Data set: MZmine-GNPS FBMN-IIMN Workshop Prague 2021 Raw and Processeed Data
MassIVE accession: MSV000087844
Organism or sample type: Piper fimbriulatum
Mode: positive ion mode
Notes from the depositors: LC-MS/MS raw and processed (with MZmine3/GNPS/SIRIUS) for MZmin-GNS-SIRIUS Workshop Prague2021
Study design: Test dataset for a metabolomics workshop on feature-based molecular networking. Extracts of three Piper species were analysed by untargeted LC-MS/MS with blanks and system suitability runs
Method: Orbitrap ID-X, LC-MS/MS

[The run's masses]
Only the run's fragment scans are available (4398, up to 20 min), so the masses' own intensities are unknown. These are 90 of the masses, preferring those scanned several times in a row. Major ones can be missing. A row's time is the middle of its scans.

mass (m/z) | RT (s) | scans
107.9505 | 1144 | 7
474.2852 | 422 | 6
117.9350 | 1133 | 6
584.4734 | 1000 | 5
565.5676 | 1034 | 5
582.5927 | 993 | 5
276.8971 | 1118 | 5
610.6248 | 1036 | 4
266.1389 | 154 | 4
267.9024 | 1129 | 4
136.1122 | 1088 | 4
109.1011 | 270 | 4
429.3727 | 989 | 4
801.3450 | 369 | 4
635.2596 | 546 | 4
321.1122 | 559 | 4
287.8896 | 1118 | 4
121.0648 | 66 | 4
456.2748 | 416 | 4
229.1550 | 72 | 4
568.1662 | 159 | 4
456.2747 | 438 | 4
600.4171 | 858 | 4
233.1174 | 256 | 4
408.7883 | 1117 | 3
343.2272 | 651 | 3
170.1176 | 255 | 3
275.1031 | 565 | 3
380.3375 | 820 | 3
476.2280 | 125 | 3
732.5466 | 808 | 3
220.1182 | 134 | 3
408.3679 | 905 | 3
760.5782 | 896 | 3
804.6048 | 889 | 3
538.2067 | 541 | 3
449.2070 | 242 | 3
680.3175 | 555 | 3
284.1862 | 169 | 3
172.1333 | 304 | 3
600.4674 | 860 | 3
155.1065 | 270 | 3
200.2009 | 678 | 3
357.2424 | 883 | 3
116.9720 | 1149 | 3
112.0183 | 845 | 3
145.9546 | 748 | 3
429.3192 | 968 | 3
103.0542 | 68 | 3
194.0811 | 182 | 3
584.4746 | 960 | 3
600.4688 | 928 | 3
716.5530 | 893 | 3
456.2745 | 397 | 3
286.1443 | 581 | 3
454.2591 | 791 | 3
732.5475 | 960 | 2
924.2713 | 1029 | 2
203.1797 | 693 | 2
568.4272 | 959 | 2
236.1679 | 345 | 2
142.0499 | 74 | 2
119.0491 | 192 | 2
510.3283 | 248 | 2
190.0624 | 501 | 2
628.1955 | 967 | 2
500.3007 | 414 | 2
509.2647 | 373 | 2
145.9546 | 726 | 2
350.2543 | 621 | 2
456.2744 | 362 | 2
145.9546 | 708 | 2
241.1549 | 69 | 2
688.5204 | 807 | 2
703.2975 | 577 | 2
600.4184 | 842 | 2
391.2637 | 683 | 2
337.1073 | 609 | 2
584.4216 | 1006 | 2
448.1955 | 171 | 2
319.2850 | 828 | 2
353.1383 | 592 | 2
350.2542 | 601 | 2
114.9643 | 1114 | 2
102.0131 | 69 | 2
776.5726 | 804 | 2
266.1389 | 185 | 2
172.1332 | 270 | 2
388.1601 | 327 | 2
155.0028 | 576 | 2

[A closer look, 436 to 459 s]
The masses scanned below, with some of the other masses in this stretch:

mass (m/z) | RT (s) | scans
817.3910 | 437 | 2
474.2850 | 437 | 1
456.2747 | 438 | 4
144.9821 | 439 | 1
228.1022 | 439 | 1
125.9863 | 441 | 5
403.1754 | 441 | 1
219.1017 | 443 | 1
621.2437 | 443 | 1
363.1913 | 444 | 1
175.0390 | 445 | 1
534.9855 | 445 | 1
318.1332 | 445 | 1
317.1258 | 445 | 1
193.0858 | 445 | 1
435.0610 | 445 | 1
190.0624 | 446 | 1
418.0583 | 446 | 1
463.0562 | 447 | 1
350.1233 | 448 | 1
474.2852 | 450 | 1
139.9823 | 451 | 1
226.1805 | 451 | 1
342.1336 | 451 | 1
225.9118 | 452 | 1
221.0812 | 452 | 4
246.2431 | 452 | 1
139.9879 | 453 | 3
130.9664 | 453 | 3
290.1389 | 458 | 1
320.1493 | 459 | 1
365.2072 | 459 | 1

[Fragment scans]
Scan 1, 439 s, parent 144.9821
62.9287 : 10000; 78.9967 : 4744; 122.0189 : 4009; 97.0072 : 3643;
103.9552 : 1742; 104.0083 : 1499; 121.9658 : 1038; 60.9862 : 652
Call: Reads as inorganic or metal-containing ion. Confidence 0.80.

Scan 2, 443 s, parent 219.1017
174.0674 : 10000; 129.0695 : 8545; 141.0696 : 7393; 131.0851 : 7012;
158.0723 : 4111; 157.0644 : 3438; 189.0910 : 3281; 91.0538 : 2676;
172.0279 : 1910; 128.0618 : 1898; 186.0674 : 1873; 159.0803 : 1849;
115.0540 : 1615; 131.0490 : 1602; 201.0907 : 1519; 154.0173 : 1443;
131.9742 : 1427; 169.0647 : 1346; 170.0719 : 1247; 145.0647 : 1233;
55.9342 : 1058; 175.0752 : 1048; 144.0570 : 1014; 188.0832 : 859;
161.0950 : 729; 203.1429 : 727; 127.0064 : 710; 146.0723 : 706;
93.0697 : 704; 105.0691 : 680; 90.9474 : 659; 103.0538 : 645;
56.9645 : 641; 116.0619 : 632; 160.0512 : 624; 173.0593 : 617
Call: The ion is C13H15O3+. Confidence 1.00.
Fragment ions:
  91.0538: C7H7+
  93.0697: C7H9+
  103.0538: C8H7+
  105.0691: C8H9+
  115.0540: C9H7+
  128.0618: C10H8+•
  129.0695: C10H9+ (loss of C3H6O3)
  131.0490: C9H7O+ (loss of C4H8O2)
  131.0851: C10H11+ (loss of C3H4O3)
  141.0696: C11H9+ (loss of C2H6O3)
  144.0570: C10H8O+•
  145.0647: C10H9O+ (loss of C3H6O2)
  157.0644: C11H9O+ (loss of C2H6O2)
  158.0723: C11H10O+•
  159.0803: C11H11O+ (loss of C2H4O2)
  161.0950: C11H13O+ (loss of C2H2O2)
  169.0647: C12H9O+
  170.0719: C12H10O+•
  173.0593: C11H9O2+ (loss of C2H6O)
  174.0674: C11H10O2+•
  175.0752: C11H11O2+ (loss of C2H4O)
  186.0674: C12H10O2+•
  189.0910: C12H13O2+ (loss of CH2O)
  201.0907: C13H13O2+ (loss of H2O)

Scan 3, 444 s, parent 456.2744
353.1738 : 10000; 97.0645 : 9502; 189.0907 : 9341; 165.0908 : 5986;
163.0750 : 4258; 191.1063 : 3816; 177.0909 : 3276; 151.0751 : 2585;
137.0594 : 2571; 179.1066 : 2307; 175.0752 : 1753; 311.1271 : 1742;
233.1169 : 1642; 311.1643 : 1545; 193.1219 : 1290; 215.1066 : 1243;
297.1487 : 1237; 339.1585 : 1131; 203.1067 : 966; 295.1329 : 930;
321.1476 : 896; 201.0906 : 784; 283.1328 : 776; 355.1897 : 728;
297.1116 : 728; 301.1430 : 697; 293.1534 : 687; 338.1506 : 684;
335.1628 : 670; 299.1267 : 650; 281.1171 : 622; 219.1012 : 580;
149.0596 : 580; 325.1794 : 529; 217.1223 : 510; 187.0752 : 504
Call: C27H38NO5+; most likely C27H34O5 as [M+NH4]+. No structure assigned. Confidence 0.83.
Fragment ions:
  97.0645: C6H9O+
  137.0594: C8H9O2+
  149.0596: C9H9O2+
  151.0751: C9H11O2+
  163.0750: C10H11O2+
  165.0908: C10H13O2+
  175.0752: C11H11O2+
  177.0909: C11H13O2+
  179.1066: C11H15O2+
  187.0752: C12H11O2+
  189.0907: C12H13O2+
  191.1063: C12H15O2+
  193.1219: C12H17O2+
  201.0906: C13H13O2+
  203.1067: C13H15O2+
  215.1066: C14H15O2+
  217.1223: C14H17O2+
  219.1012: C13H15O3+
  233.1169: C14H17O3+
  281.1171: C18H17O3+
  283.1328: C18H19O3+
  293.1534: C20H21O2+
  295.1329: C19H19O3+
  297.1116: C18H17O4+
  297.1487: C19H21O3+
  299.1267: C18H19O4+
  301.1430: C18H21O4+
  311.1271: C19H19O4+
  311.1643: C20H23O3+
  325.1794: C21H25O3+
  339.1585: C21H23O4+
  353.1738: C22H25O4+
  355.1897: C22H27O4+

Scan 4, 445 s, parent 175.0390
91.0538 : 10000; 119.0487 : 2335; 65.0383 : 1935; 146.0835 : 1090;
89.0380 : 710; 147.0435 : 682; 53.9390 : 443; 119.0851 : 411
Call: The ion is C10H7O3+. May be an in-source fragment. Confidence 1.00.
Fragment ions:
  89.0380: C7H5+ (loss of C3H2O3)
  91.0538: C7H7+ (loss of C3O3)
  119.0487: C8H7O+ (loss of C2O2)
  147.0435: C9H7O2+ (loss of CO)

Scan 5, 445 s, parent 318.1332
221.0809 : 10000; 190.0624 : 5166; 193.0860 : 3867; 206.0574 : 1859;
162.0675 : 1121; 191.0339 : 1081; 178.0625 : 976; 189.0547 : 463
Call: Neutral formula C17H19NO5 ([M+H]+); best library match Piperlongumine, SMILES COc1cc(C=CC(=O)N2CCC=CC2=O)cc(OC)c1OC.
Fragment ions:
  162.0675: C10H10O2+•
  189.0547: C11H9O3+
  190.0624: C11H10O3+•
  191.0339: C10H7O4+
  193.0860: C11H13O3+ from *C=Cc1cc(OC)c(OC)c(OC)c1
  206.0574: C11H10O4+•
  221.0809: C12H13O4+ from *C(=O)C=Cc1cc(OC)c(OC)c(OC)c1

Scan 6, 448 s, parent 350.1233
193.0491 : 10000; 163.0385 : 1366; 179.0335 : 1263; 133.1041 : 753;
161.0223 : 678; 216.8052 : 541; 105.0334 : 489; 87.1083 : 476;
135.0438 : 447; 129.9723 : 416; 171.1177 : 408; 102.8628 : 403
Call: Ion formula probably C17H20NO7+. Confidence 0.84.
Fragment ions:
  105.0334: C7H5O+
  135.0438: C8H7O2+
  161.0223: C9H5O3+
  163.0385: C9H7O3+
  179.0335: C9H7O4+
  193.0491: C10H9O4+

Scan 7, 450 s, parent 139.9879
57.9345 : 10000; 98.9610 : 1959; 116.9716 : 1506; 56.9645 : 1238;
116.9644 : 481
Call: Reads as inorganic or metal-containing ion. Confidence 0.80.

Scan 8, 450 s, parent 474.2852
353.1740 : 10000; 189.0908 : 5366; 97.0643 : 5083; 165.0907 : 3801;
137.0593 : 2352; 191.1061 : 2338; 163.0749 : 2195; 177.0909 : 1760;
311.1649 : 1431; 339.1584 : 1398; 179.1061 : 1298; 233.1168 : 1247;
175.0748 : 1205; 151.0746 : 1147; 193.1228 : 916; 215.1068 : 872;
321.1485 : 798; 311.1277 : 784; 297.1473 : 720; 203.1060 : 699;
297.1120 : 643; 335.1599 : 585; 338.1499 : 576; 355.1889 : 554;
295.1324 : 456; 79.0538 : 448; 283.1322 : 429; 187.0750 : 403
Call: C27H40NO6+; most likely C27H36O6 as [M+NH4]+. No structure assigned. Confidence 0.95.
Fragment ions:
  79.0538: C6H7+
  97.0643: C6H9O+
  137.0593: C8H9O2+
  151.0746: C9H11O2+
  163.0749: C10H11O2+
  165.0907: C10H13O2+
  175.0748: C11H11O2+
  177.0909: C11H13O2+
  179.1061: C11H15O2+
  187.0750: C12H11O2+
  189.0908: C12H13O2+
  191.1061: C12H15O2+
  203.1060: C13H15O2+
  215.1068: C14H15O2+
  233.1168: C14H17O3+
  283.1322: C18H19O3+
  297.1473: C19H21O3+
  355.1889: C22H27O4+

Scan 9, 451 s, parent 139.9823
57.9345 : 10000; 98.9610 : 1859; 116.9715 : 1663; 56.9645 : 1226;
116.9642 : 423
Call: Reads as inorganic or metal-containing ion. Confidence 0.80.

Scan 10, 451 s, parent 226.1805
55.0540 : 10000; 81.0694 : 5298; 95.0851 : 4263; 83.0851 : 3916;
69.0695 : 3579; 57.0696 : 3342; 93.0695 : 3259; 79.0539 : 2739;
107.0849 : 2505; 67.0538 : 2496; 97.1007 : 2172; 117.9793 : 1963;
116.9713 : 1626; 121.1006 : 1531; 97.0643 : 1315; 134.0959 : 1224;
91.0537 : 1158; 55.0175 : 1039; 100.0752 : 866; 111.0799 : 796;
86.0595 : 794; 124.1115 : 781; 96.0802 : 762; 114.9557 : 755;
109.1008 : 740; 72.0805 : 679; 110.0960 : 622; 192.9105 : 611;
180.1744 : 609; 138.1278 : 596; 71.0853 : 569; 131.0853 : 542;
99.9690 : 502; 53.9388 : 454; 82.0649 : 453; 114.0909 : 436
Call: The ion is C13H24NO2+. Confidence 1.00.
Fragment ions:
  55.0175: C3H3O+
  55.0540: C4H7+
  57.0696: C4H9+
  67.0538: C5H7+
  69.0695: C5H9+
  71.0853: C5H11+
  72.0805: C4H10N+
  79.0539: C6H7+
  81.0694: C6H9+
  82.0649: C5H8N+
  83.0851: C6H11+
  86.0595: C4H8NO+
  91.0537: C7H7+
  93.0695: C7H9+
  95.0851: C7H11+
  96.0802: C6H10N+
  97.0643: C6H9O+
  97.1007: C7H13+
  100.0752: C5H10NO+
  107.0849: C8H11+
  109.1008: C8H13+
  110.0960: C7H12N+
  111.0799: C7H11O+
  114.0909: C6H12NO+
  121.1006: C9H13+
  124.1115: C8H14N+
  131.0853: C10H11+
  138.1278: C9H16N+ (loss of C4H8O2)
  180.1744: C12H22N+ (loss of CH2O2)

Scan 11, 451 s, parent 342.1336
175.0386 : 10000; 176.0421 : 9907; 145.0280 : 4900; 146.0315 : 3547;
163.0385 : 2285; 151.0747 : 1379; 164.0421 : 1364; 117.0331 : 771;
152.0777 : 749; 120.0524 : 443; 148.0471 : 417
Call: The ion is C19H20NO5+. Confidence 0.99.
Fragment ions:
  117.0331: C8H5O+
  145.0280: C9H5O2+
  151.0747: C9H11O2+
  163.0385: C9H7O3+
  175.0386: C10H7O3+

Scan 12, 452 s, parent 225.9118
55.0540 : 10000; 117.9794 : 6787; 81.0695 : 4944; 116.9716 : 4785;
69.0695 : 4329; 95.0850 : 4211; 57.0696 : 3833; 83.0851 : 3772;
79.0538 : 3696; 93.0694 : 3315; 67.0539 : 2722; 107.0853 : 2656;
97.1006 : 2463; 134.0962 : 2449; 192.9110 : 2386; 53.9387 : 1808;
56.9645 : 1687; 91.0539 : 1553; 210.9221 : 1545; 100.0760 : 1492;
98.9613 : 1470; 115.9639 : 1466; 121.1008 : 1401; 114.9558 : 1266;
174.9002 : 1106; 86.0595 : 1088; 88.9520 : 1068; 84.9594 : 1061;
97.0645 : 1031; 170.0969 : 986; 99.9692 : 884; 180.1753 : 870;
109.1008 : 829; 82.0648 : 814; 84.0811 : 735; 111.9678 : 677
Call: Formula: undetermined. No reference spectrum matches.

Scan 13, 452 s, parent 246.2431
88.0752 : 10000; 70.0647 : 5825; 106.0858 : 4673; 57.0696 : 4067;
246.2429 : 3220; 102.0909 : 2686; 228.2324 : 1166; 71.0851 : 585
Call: The ion is C14H32NO2+. Confidence 1.00.
Fragment ions:
  57.0696: C4H9+
  71.0851: C5H11+
  228.2324: C14H30NO+ (loss of H2O)
  246.2429: C14H32NO2+ precursor

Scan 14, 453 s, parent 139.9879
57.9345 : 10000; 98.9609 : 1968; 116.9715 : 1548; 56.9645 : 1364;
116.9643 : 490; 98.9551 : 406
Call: Reads as inorganic or metal-containing ion. Confidence 0.80.

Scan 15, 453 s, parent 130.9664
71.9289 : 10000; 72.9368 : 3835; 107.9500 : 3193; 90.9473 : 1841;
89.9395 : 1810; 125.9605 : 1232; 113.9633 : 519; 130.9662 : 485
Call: Reads as inorganic or metal-containing ion. Confidence 0.80.

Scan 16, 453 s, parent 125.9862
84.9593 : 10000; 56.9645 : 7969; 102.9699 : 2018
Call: Reads as calcium adduct ion (CaC3H4NO2+). Confidence 0.65.

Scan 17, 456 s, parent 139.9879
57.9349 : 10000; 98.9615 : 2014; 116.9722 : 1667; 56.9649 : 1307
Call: Reads as inorganic or metal-containing ion. Confidence 0.80.

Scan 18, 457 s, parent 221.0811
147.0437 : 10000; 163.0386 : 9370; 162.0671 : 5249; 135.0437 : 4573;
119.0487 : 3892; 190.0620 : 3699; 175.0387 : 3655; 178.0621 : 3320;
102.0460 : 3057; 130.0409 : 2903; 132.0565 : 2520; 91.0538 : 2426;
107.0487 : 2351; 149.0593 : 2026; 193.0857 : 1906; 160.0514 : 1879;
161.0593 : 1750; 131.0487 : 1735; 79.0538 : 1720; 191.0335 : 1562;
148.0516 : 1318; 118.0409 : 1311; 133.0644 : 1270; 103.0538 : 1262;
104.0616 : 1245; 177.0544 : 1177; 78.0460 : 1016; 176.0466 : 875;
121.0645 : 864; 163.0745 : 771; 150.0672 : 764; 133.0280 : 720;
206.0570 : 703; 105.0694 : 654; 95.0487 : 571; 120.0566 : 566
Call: The ion is C12H13O4+. Confidence 1.00. Class: Cinnamic acids and derivatives.
Fragment ions:
  78.0460: C6H6+•
  79.0538: C6H7+
  91.0538: C7H7+
  95.0487: C6H7O+
  102.0460: C8H6+•
  103.0538: C8H7+
  104.0616: C8H8+•
  105.0694: C8H9+
  107.0487: C7H7O+
  118.0409: C8H6O+•
  119.0487: C8H7O+
  121.0645: C8H9O+
  130.0409: C9H6O+•
  131.0487: C9H7O+ (loss of C3H6O3)
  132.0565: C9H8O+•
  133.0280: C8H5O2+ (loss of C4H8O2)
  133.0644: C9H9O+ (loss of C3H4O3)
  135.0437: C8H7O2+ (loss of C4H6O2)
  147.0437: C9H7O2+ (loss of C3H6O2)
  148.0516: C9H8O2+•
  149.0593: C9H9O2+ (loss of C3H4O2)
  160.0514: C10H8O2+•
  161.0593: C10H9O2+ (loss of C2H4O2)
  162.0671: C10H10O2+•
  163.0386: C9H7O3+ (loss of C3H6O)
  163.0745: C10H11O2+ (loss of C2H2O2)
  175.0387: C10H7O3+ (loss of C2H6O)
  177.0544: C10H9O3+ (loss of C2H4O)
  178.0621: C10H10O3+•
  190.0620: C11H10O3+•
  191.0335: C10H7O4+ (loss of C2H6)
  193.0857: C11H13O3+ (loss of CO)

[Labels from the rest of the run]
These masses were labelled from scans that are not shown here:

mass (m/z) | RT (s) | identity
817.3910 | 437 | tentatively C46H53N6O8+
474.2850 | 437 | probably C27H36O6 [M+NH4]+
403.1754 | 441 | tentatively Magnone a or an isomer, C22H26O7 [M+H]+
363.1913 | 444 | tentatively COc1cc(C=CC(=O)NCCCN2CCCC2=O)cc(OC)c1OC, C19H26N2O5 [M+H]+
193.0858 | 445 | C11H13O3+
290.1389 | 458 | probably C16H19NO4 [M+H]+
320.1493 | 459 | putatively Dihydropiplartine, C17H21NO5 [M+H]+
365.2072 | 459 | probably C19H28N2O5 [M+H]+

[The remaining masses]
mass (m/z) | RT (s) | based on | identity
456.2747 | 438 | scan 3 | probably C27H34O5 [M+NH4]+
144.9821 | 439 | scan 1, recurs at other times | probably an inorganic or metal-containing ion (perhaps background, or a peak's tail)
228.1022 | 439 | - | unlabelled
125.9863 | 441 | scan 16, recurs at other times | probably a calcium adduct ion (perhaps background, or a peak's tail)
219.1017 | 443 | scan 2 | C13H15O3+
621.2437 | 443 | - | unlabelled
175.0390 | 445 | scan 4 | C10H7O3+
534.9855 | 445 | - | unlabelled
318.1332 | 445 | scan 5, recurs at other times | putatively Piperlongumine, C17H19NO5 [M+H]+ (perhaps background, or a peak's tail)
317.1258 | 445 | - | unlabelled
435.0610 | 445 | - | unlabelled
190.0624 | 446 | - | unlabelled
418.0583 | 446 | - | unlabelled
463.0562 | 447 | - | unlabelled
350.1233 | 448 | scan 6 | tentatively C17H20NO7+
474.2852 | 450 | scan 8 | probably C27H36O6 [M+NH4]+
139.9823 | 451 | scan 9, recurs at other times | probably an inorganic or metal-containing ion (perhaps background, or a peak's tail)
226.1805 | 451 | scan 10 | C13H24NO2+
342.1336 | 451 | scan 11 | C19H20NO5+
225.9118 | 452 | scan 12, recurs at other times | unlabelled (perhaps background, or a peak's tail)
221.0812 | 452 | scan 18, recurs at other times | C12H13O4+ (perhaps background, or a peak's tail)
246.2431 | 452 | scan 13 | C14H32NO2+
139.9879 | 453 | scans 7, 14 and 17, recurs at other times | probably an inorganic or metal-containing ion (perhaps background, or a peak's tail)
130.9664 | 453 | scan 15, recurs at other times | probably an inorganic or metal-containing ion (perhaps background, or a peak's tail)